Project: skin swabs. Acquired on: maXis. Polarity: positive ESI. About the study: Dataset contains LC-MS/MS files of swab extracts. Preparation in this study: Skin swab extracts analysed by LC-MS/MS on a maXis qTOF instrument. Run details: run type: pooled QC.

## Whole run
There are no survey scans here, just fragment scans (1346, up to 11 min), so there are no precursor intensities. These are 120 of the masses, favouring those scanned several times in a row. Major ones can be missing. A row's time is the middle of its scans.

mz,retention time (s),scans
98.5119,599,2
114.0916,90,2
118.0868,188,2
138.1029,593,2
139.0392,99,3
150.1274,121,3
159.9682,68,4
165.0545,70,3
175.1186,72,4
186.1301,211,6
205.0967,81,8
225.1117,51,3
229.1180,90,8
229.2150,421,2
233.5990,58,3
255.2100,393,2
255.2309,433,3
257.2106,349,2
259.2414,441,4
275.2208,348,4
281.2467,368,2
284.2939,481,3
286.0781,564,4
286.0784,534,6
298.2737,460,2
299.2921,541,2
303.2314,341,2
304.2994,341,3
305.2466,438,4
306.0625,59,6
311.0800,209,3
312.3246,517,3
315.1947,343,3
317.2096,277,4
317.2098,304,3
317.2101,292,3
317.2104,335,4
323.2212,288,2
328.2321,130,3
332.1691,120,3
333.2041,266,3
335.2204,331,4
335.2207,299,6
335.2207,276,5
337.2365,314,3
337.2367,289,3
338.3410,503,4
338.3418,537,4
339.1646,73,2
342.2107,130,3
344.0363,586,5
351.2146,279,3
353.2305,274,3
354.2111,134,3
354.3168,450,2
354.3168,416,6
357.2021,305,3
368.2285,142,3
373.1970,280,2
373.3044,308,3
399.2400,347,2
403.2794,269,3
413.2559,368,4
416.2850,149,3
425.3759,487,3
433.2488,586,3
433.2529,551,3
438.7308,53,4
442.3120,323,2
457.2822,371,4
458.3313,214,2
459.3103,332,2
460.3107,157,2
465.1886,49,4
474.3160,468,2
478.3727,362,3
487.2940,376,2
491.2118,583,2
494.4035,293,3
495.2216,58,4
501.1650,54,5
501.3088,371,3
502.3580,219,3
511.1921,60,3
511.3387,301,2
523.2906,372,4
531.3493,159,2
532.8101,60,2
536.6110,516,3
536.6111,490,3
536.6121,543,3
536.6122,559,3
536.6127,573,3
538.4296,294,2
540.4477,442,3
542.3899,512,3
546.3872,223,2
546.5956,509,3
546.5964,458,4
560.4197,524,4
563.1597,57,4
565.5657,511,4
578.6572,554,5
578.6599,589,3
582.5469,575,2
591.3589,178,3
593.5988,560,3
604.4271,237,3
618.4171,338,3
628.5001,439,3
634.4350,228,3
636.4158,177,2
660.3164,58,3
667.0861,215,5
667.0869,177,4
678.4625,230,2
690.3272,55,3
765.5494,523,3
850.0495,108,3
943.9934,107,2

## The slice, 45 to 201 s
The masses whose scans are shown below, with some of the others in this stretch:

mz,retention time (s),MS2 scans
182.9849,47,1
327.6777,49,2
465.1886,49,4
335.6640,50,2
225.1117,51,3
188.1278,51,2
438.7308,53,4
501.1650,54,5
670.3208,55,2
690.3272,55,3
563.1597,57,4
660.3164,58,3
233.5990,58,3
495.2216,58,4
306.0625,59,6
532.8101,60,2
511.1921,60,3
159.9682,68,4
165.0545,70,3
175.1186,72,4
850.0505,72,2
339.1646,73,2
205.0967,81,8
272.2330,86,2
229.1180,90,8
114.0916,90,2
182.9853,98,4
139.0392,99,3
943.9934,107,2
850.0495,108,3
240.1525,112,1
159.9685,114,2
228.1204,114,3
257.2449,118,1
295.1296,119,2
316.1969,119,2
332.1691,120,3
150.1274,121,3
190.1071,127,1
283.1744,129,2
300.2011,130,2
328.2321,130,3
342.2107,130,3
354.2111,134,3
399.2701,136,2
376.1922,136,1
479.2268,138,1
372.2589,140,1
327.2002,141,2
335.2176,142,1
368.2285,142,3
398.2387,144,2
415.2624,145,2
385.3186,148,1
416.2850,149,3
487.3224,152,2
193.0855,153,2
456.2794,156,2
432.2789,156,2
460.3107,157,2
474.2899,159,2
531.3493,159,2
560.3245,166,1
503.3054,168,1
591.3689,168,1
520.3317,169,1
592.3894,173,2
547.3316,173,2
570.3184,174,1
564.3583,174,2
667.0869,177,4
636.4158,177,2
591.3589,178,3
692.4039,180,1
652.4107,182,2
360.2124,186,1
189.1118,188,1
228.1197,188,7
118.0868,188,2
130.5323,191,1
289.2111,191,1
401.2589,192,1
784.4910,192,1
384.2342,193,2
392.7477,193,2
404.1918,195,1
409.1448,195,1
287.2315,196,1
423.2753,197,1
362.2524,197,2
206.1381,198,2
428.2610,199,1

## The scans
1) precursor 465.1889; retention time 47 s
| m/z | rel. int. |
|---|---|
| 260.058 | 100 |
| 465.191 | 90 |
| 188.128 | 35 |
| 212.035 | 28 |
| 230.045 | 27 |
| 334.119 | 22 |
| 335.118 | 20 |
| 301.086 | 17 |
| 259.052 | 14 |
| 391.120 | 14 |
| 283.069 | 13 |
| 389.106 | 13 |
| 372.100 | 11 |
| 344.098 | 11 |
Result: Ranked ion formulas (unconfirmed): C21H30N4O6P+ 0.26. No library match.

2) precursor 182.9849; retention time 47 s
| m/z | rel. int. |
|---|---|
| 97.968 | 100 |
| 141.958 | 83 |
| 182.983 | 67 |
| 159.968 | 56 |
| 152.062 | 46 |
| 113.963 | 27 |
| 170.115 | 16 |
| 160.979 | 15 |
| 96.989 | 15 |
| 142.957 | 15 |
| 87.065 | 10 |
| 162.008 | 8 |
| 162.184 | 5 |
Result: Likely iron adduct ion: FeC5H7N2O2+.

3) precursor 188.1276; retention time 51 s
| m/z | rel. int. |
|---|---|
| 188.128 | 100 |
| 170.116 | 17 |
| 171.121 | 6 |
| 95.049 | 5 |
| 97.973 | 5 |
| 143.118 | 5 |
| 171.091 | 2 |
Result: C9H18NO3+; most likely C9H17NO3 as [M+H]+. No structure assigned.
Annotated peaks:
- 188.128 C9H18NO3+ precursor
- 170.116 C9H16NO2+ (loss of H2O)
- 95.049 C6H7O+
Candidates for C9H17NO3 [M+H]+, with the chance of each:
- Hyacinthacine A4, CC1CCC2C(O)C(O)C(CO)N12 19%
- 8a-methyl-2,3,5,6,7,8-hexahydro-1H-indolizine-1,2,8-triol, CC12C(O)CCCN1CC(O)C2O 8%
- OCC12CCCN1CC(O)C(O)C2 7%
- not listed 66%

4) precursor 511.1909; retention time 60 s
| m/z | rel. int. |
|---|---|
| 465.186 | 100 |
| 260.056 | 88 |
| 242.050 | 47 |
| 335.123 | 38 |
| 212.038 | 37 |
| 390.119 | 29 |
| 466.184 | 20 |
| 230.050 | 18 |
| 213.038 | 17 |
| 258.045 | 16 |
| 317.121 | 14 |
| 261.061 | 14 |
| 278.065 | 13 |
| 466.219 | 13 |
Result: Neutral losses: CH2O2 to 465.186. Ranked ion formulas (unconfirmed): C23H31N2O11+ 0.40. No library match.

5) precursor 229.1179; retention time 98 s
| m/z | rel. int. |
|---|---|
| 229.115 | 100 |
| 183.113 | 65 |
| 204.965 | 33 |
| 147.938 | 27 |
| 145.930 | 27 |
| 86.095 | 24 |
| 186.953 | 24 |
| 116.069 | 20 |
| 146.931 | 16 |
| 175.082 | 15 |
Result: Neutral losses: CH2O2 to 183.113. Fragments with one fitting formula: 116.069 C5H10NO2+, 86.095 C5H12N+. Commonly read as 86.095 (leucine or isoleucine immonium), though other structures fit. No confident formula. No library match.

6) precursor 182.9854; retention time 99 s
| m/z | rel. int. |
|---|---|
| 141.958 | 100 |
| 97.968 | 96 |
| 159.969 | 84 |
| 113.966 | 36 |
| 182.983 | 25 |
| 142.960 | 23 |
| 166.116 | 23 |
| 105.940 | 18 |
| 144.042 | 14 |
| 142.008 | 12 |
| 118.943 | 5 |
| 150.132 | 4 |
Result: Reads as inorganic or metal-containing ion.

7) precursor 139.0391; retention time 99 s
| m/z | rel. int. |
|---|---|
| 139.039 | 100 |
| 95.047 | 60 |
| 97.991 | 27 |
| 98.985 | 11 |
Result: The ion is C7H7O3+. A better scan would help confirm this.

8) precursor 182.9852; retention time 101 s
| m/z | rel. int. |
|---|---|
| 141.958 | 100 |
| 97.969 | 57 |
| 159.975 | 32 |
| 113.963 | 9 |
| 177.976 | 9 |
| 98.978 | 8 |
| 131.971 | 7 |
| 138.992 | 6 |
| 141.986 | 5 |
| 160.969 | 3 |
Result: Likely iron adduct ion: FeC5H7N2O2+.

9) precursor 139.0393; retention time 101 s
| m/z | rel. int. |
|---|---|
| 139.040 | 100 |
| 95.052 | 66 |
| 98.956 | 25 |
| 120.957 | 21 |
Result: Best ion formula, uncertain: C7H7O3+.

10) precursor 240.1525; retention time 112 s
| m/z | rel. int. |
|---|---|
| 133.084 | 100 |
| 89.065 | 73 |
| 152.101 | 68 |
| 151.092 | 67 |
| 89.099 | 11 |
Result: The ion is C10H23O6+. What was isolated is the M+1 isotope of that ion.

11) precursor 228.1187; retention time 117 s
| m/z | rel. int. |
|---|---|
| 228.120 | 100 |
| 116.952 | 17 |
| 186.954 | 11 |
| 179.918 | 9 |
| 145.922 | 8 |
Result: Best ion formula, uncertain: C9H19NNaO4+. Another ion of the same compound would help confirm this.

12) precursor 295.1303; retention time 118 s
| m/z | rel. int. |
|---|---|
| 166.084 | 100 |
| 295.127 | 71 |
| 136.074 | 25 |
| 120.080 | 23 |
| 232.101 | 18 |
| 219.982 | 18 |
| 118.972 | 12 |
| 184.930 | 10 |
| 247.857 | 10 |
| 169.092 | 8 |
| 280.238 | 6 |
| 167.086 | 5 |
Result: [M+H]+ of C14H18N2O5; best candidate, uncertain: Glutamylphenylalanine, NC(CCC(=O)NC(Cc1ccccc1)C(=O)O)C(=O)O. Likely class: Carboxylic acids and derivatives.
Annotated peaks:
- 295.127 C14H19N2O5+ precursor
- 120.080 C8H10N+ (loss of C6H9NO5)
Candidates for C14H18N2O5 [M+H]+, with the chance of each:
- Glutamylphenylalanine, NC(CCC(=O)NC(Cc1ccccc1)C(=O)O)C(=O)O 61%
- 4-amino-4-[(1-carboxy-2-phenylethyl)carbamoyl]butanoic acid, NC(CCC(=O)O)C(=O)NC(Cc1ccccc1)C(=O)O 4%
- 2-amino-5-[N-(1-carboxyethyl)anilino]-5-oxopentanoic acid, CC(C(=O)O)N(C(=O)CCC(N)C(=O)O)c1ccccc1 3%
- not listed 32%

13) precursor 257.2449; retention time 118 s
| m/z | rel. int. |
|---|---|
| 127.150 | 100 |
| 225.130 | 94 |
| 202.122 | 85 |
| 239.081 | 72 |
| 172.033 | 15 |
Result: Best ion formula, uncertain: C16H33O2+. A better scan would help confirm this.

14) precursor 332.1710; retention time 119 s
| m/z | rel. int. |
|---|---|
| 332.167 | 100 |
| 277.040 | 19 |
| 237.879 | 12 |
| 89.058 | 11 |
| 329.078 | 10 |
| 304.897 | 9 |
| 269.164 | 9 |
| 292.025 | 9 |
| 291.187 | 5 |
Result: Best ion formula, uncertain: C13H27NNaO7+. Another ion of the same compound would help confirm this.

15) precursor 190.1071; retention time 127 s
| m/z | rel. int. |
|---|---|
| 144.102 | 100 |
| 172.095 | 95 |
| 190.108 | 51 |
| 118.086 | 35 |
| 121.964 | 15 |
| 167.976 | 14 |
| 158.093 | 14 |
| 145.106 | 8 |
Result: The ion is C8H16NO4+. Likely class: Carboxylic acids and derivatives.
Annotated peaks:
- 190.108 C8H16NO4+ precursor
- 172.095 C8H14NO3+ (loss of H2O)
- 144.102 C7H14NO2+ (loss of CH2O2)
- 118.086 C5H12NO2+ (loss of C3H4O2)

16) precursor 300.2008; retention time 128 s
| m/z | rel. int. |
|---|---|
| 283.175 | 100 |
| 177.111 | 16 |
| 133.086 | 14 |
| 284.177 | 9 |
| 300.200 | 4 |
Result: The ion is C12H30NO7+. Another ion of the same compound would help confirm this.
Annotated peaks:
- 300.200 C12H30NO7+ precursor
- 283.175 C12H27O7+ (loss of NH3)
- 133.086 C6H13O3+

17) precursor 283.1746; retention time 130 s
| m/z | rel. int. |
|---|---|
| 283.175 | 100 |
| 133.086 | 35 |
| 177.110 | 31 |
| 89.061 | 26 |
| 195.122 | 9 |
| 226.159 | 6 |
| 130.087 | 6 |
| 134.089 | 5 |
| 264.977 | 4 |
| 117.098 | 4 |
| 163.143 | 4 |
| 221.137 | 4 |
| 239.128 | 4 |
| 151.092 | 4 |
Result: C12H26O7, seen as [M+H]+; assigned to Hexaethylene glycol, OCCOCCOCCOCCOCCOCCO. Likely class: Organooxygen compounds.
Annotated peaks:
- 283.175 C12H27O7+ precursor
- 221.137 C10H21O5+ (piece *CCOCCOCCOCCOCCO)
- 195.122 C8H19O5+ (piece *OCCOCCOCCOCCO)
- 177.110 C8H17O4+ (piece *CCOCCOCCOCCO)
- 133.086 C6H13O3+ (piece *CCOCCOCCO)
- 89.061 C4H9O2+ (piece *CCOCCO)
Candidates for C12H26O7 [M+H]+, with the chance of each:
- Hexaethylene glycol, OCCOCCOCCOCCOCCOCCO 92%
- not listed 8%

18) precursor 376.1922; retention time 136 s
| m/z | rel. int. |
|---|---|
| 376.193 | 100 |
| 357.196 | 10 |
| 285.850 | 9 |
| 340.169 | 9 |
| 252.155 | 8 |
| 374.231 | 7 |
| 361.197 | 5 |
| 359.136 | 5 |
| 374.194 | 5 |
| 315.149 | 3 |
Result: The ion is C15H31NNaO8+. Another ion of the same compound would help confirm this.

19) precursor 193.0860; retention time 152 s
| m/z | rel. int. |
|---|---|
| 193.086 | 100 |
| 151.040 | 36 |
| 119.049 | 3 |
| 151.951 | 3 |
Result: The ion is C11H13O3+.
Annotated peaks:
- 193.086 C11H13O3+ precursor
- 151.040 C8H7O3+ (loss of C3H6)
- 119.049 C8H7O+ (loss of C3H6O2)
Candidates for C11H12O3 [M+H]+, with the chance of each:
- 2,3-dihydro-2-methyl-5-methoxy-benzopyran-4-one, COc1cccc2c1C(=O)CC(C)O2 10%
- 3-but-3-en-2-yl-4-hydroxybenzoic acid, C=CC(C)c1cc(C(=O)O)ccc1O 5%
- not listed 85%

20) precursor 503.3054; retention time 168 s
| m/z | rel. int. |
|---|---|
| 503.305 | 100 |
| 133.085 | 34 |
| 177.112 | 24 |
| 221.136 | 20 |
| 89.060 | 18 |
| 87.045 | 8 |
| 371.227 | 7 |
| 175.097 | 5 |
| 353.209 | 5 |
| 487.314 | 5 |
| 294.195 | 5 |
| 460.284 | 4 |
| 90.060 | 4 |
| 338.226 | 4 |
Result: Likely undecaethylene glycol, OCCOCCOCCOCCOCCOCCOCCOCCOCCOCCOCCO (C22H46O12, [M+H]+). Likely class: Organooxygen compounds.
Annotated peaks:
- 503.305 C22H47O12+ precursor
- 371.227 C16H35O9+ (piece *OCCOCCOCCOCCOCCOCCOCCOCCO)
- 221.136 C10H21O5+ (piece *CCOCCOCCOCCOCCO)
- 177.112 C8H17O4+ (piece *CCOCCOCCOCCO)
- 175.097 C8H15O4+
- 133.085 C6H13O3+ (piece *CCOCCOCCO)
- 89.060 C4H9O2+ (piece *CCOCCO)
- 87.045 C4H7O2+
Candidates for C22H46O12 [M+H]+, with the chance of each:
- undecaethylene glycol, OCCOCCOCCOCCOCCOCCOCCOCCOCCOCCOCCO 83%
- not listed 17%

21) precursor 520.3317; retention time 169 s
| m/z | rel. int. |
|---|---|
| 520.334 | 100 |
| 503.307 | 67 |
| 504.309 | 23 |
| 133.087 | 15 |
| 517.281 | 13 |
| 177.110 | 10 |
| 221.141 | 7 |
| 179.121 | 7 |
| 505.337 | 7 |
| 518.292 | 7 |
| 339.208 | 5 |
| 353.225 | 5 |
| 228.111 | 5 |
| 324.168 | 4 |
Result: Comes out with scan 20, and the two masses fit one molecule, C22H46O12, as [M+H]+ there and [M+NH4]+ here. That would make the ion C22H50NO12+.
Annotated peaks:
- 520.334 C22H50NO12+ precursor
- 503.307 C22H47O12+ (loss of NH3)
- 177.110 C8H17O4+
- 133.087 C6H13O3+

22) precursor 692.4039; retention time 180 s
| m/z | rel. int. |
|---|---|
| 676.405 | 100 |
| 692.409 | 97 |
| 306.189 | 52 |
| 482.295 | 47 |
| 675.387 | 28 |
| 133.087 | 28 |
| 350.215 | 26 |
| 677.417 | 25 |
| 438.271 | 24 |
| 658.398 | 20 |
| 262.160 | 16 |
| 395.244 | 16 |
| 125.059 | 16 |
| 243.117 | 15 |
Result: Ranked ion formulas (unconfirmed): C37H58NO11+ 0.10. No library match.

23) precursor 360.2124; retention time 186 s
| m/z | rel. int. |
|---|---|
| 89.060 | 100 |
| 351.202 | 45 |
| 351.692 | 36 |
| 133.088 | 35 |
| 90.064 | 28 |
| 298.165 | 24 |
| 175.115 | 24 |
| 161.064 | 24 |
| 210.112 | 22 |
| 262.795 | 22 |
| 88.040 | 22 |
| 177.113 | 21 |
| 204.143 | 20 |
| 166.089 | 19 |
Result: Fragments with one fitting formula: 89.060 C4H9O2+, 88.040 C3H6NO2+. Commonly read as 89.060 (polyethylene glycol unit), though other structures fit. No confident formula. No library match.

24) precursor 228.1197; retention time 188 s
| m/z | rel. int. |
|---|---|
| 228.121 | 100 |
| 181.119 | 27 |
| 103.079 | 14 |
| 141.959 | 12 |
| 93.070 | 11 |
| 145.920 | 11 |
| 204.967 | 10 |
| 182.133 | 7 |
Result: The ion is C9H19NNaO4+. Another ion of the same compound would help confirm this.

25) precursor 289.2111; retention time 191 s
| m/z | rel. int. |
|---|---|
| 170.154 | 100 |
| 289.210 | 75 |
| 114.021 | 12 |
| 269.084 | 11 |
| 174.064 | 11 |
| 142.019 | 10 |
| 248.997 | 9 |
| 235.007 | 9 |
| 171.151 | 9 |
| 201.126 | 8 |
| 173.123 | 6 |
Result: C14H29N2O4+; most likely C14H28N2O4 as [M+H]+. No structure assigned. Likely class: Carboxylic acids and derivatives. A better scan would help confirm this.
Annotated peaks:
- 289.210 C14H29N2O4+ precursor
- 170.154 C10H20NO+ (loss of C4H9NO3)
Candidates for C14H28N2O4 [M+H]+, with the chance of each:
- 2-[2-hydroxyethyl-[2-(octanoylamino)ethyl]amino]acetic acid, CCCCCCCC(=O)NCCN(CCO)CC(=O)O 38%
- not listed 62%

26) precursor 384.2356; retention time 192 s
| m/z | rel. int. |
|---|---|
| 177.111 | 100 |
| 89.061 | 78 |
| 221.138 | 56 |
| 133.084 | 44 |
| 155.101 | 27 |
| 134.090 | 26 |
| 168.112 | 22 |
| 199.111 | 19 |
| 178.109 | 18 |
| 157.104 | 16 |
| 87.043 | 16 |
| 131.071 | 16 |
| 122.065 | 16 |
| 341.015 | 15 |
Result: Best ion formula, uncertain: C18H35NNaO6+. Another ion of the same compound would help confirm this.
Annotated peaks:
- 221.138 C10H21O5+ (loss of C8H14NNaO)
- 199.111 C14H15O+
- 178.109 C7H16NO4+
- 177.111 C8H17O4+
- 133.084 C6H13O3+
- 131.071 C6H11O3+
- 89.061 C4H9O2+
- 87.043 C4H7O2+

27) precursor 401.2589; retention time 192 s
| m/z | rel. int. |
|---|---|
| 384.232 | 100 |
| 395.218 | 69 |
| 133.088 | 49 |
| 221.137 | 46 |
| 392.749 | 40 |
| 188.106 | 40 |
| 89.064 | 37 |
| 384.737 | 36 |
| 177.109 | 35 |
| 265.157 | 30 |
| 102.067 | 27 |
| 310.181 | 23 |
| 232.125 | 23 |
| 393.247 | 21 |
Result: Neutral losses: NH3 to 384.232. No confident formula. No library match.

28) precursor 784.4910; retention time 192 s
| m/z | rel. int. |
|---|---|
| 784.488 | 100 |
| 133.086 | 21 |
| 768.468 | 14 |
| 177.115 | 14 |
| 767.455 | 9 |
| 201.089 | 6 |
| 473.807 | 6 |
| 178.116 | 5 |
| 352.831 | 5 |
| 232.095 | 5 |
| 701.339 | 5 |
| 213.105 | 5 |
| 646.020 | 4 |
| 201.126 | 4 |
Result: Best ion formula, uncertain: C34H74NO18+. A better scan would help confirm this.

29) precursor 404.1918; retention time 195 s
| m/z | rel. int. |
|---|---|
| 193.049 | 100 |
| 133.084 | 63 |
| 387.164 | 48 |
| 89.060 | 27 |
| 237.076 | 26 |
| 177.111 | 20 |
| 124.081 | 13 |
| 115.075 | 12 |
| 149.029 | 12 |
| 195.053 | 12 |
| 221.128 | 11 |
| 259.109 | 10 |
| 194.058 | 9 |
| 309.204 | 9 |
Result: C18H30NO9+; most likely C18H26O9 as [M+NH4]+. No structure assigned. Likely class: Benzene and substituted derivatives. A better scan would help confirm this.
Annotated peaks:
- 387.164 C18H27O9+ (loss of NH3)
- 194.058 C13H8NO+
- 193.049 C10H9O4+
- 177.111 C8H17O4+
- 133.084 C6H13O3+
- 115.075 C6H11O2+
- 89.060 C4H9O2+
Candidates for C18H26O9 [M+NH4]+, with the chance of each:
- O=C(O)c1ccccc1C(=O)OCCOCCOCCOCCOCCO (in silico) 10%
- not listed 90%

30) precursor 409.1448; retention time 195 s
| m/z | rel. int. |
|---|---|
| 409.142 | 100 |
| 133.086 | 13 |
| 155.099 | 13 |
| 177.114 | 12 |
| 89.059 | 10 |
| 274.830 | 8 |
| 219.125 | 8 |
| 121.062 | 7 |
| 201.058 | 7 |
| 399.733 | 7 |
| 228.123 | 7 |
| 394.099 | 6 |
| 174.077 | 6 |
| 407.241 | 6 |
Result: Appears at about the same time as scan 29, and the two masses fit one molecule, C18H26O9, as [M+NH4]+ there and [M+Na]+ here. That would make the ion C18H26NaO9+.

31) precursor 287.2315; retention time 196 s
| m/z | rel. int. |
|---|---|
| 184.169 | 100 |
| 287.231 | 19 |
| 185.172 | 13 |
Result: Likely carboxymethyl-dimethyl-[3-(octanoylamino)propyl]azanium, CCCCCCCC(=O)NCCC[N+](C)(C)CC(=O)[O-] (C15H30N2O3, [M+H]+).
Annotated peaks:
- 287.231 C15H31N2O3+ precursor
- 184.169 C11H22NO+ (piece *CCCNC(=O)CCCCCCC)
Candidates for C15H30N2O3 [M+H]+, with the chance of each:
- carboxymethyl-dimethyl-[3-(octanoylamino)propyl]azanium, CCCCCCCC(=O)NCCC[N+](C)(C)CC(=O)[O-] 81%
- not listed 19%

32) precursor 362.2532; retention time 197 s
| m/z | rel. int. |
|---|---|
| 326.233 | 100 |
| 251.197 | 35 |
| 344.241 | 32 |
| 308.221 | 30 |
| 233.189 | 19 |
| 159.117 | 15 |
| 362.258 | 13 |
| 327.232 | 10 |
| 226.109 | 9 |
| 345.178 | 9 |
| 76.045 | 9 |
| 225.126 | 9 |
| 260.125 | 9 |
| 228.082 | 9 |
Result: Best ion formula, uncertain: C18H36NO6+.
Annotated peaks:
- 344.241 C18H34NO5+ (loss of H2O)
- 326.233 C18H32NO4+ (loss of 2 H2O)
- 308.221 C18H30NO3+ (loss of 3 H2O)
- 233.189 C16H25O+
- 159.117 C12H15+
Candidates for C18H35NO6 [M+H]+, with the chance of each:
- Broussonetine F, O=C(CCCCO)CCCCCCCC(O)C1NC(CO)C(O)C1O 14%
- Broussonetine E, O=C(CCCO)CCCCCCCCC(O)C1NC(CO)C(O)C1O 11%
- 5-amino-1,2,3,4-tetrahydroxyoctadecane-6,7-dione, CCCCCCCCCCCC(=O)C(=O)C(N)C(O)C(O)C(O)CO 3%
- not listed 72%

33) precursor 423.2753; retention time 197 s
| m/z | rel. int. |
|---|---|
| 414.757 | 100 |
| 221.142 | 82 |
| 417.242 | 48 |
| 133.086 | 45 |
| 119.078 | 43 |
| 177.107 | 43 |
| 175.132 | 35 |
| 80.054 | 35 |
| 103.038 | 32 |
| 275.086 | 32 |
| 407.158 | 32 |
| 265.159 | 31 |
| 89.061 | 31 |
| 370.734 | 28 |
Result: Fragments with one fitting formula: 103.038 C4H7O3+, 89.061 C4H9O2+. Commonly read as 89.061 (polyethylene glycol unit), though other structures fit. No confident formula. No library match.

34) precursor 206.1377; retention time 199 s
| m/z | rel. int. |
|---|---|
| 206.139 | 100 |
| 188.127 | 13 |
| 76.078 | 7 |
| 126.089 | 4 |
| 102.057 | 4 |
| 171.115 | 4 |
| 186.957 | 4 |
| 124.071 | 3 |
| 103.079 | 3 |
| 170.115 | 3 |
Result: The ion is C9H20NO4+. A better scan would help confirm this.

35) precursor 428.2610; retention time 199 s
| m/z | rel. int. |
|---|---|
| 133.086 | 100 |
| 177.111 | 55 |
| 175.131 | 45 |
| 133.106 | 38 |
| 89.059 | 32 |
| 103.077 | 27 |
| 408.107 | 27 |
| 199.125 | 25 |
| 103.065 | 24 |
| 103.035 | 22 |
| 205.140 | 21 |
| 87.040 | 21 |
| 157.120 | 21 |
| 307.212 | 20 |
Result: Fragments with one fitting formula: 103.077 C5H11O2+, 89.059 C4H9O2+. Commonly read as 89.059 (polyethylene glycol unit), though other structures fit. No confident formula. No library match.

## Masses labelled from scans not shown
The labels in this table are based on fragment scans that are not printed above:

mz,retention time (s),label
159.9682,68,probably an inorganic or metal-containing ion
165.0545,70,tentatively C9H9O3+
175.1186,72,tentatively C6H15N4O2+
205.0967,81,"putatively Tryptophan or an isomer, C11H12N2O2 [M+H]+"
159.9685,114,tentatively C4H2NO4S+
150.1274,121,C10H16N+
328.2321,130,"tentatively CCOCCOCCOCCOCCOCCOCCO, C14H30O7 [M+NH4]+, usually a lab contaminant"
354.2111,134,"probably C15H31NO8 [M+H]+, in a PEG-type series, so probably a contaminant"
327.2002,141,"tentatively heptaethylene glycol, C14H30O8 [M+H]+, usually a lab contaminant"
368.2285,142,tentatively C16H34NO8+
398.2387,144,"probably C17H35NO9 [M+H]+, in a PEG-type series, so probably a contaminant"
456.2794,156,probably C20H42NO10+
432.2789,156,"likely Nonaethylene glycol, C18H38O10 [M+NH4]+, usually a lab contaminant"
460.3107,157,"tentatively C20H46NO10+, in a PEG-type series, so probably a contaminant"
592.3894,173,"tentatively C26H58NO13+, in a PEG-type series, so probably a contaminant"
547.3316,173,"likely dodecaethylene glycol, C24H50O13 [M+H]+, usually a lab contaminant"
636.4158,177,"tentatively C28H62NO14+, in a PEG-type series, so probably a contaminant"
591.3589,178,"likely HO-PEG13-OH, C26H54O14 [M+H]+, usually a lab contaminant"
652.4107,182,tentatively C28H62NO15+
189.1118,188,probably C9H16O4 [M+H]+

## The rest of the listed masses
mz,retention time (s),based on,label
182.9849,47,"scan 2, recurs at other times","probably an iron adduct ion (perhaps background, or a peak's tail)"
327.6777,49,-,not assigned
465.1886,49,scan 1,not assigned
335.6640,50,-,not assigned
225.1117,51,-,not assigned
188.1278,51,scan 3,probably C9H17NO3 [M+H]+
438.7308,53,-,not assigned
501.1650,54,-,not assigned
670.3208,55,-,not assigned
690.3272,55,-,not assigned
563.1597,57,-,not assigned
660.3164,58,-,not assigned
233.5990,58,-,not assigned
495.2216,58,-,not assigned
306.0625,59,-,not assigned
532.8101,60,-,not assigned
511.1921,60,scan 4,not assigned
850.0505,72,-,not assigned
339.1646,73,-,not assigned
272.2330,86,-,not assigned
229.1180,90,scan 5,not assigned
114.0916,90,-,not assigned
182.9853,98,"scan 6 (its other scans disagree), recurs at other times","probably an inorganic or metal-containing ion (perhaps background, or a peak's tail)"
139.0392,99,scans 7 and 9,probably C7H7O3+
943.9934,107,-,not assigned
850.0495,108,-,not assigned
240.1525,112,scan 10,perhaps an isotope peak of C10H23O6+
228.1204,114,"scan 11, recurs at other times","tentatively C9H19NNaO4+ (perhaps background, or a peak's tail)"
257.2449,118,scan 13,tentatively C16H33O2+
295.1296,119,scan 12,"tentatively Glutamylphenylalanine, C14H18N2O5 [M+H]+"
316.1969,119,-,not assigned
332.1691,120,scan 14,tentatively C13H27NNaO7+
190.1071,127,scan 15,C8H16NO4+
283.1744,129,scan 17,"Hexaethylene glycol, C12H26O7 [M+H]+, usually a lab contaminant"
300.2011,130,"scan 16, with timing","probably [M+NH4]+ of the molecule that gives 283.1744 (Hexaethylene glycol), usually a lab contaminant"
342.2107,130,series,"probably a PEG-type polymer or detergent, in a series with steps of C2H4O"
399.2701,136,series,"probably a PEG-type polymer or detergent, in a series with steps of C2H4O"
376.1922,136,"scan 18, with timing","probably [M+Na]+ of the molecule that gives 354.2111 (C15H31NO8), in a PEG-type series, so probably a contaminant"
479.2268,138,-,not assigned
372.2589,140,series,"probably a PEG-type polymer or detergent, in a series with steps of C2H4O"
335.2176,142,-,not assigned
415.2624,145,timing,"probably [M+NH4]+ of the molecule that gives 398.2387 (C17H35NO9), in a PEG-type series, so probably a contaminant"
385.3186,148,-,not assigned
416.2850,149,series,"probably a PEG-type polymer or detergent, in a series with steps of C2H4O"
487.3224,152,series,"probably a PEG-type polymer or detergent, in a series with steps of C2H4O"
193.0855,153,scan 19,C11H13O3+
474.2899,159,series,"probably a PEG-type polymer or detergent, in a series with steps of C2H4O"
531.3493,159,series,"probably a PEG-type polymer or detergent, in a series with steps of C2H4O"
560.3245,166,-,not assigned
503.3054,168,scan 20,"likely undecaethylene glycol, C22H46O12 [M+H]+, usually a lab contaminant"
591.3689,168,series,"probably a PEG-type polymer or detergent, in a series with steps of C2H4O"
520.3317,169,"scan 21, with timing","probably [M+NH4]+ of the molecule that gives 503.3054 (likely undecaethylene glycol), usually a lab contaminant"
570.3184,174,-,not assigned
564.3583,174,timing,"probably [M+NH4]+ of the molecule that gives 547.3316 (likely dodecaethylene glycol), usually a lab contaminant"
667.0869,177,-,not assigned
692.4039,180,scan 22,not assigned
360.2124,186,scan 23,not assigned
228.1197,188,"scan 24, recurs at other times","probably C9H19NNaO4+ (perhaps background, or a peak's tail)"
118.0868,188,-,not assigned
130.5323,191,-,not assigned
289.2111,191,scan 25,probably C14H28N2O4 [M+H]+
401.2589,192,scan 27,not assigned
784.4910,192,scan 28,tentatively C34H74NO18+
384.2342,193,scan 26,"tentatively C18H35NNaO6+, in a PEG-type series, so probably a contaminant"
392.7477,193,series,"probably a PEG-type polymer or detergent, in a series with steps of C2H4O"
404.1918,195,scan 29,probably C18H26O9 [M+NH4]+
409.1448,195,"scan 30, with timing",probably [M+Na]+ of the molecule that gives 404.1918 (C18H26O9)
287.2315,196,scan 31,"likely carboxymethyl-dimethyl-[3-(octanoylamino)propyl]azanium, C15H30N2O3 [M+H]+, usually a lab contaminant"
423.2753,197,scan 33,not assigned
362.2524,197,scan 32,tentatively C18H36NO6+
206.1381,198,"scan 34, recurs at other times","probably C9H20NO4+ (perhaps background, or a peak's tail)"
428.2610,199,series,"probably a PEG-type polymer or detergent, in a series with steps of C2H4O"

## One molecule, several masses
- At 129 s, 2 masses probably come from one molecule, Hexaethylene glycol (C12H26O7), usually a lab contaminant: 283.1744 [M+H]+ and 300.2011 [M+NH4]+.
- At 134 s, 2 masses probably come from one molecule, C15H31NO8, in a PEG-type series, so probably a contaminant: 354.2111 [M+H]+ and 376.1922 [M+Na]+.
- At 144 s, 2 masses probably come from one molecule, C17H35NO9, in a PEG-type series, so probably a contaminant: 398.2387 [M+H]+ and 415.2624 [M+NH4]+.
- At 168 s, 2 masses probably come from one molecule, likely undecaethylene glycol (C22H46O12), usually a lab contaminant: 503.3054 [M+H]+ and 520.3317 [M+NH4]+.
- At 173 s, 2 masses probably come from one molecule, likely dodecaethylene glycol (C24H50O13), usually a lab contaminant: 547.3316 [M+H]+ and 564.3583 [M+NH4]+.
- At 195 s, 2 masses probably come from one molecule, C18H26O9: 404.1918 [M+NH4]+ and 409.1448 [M+Na]+.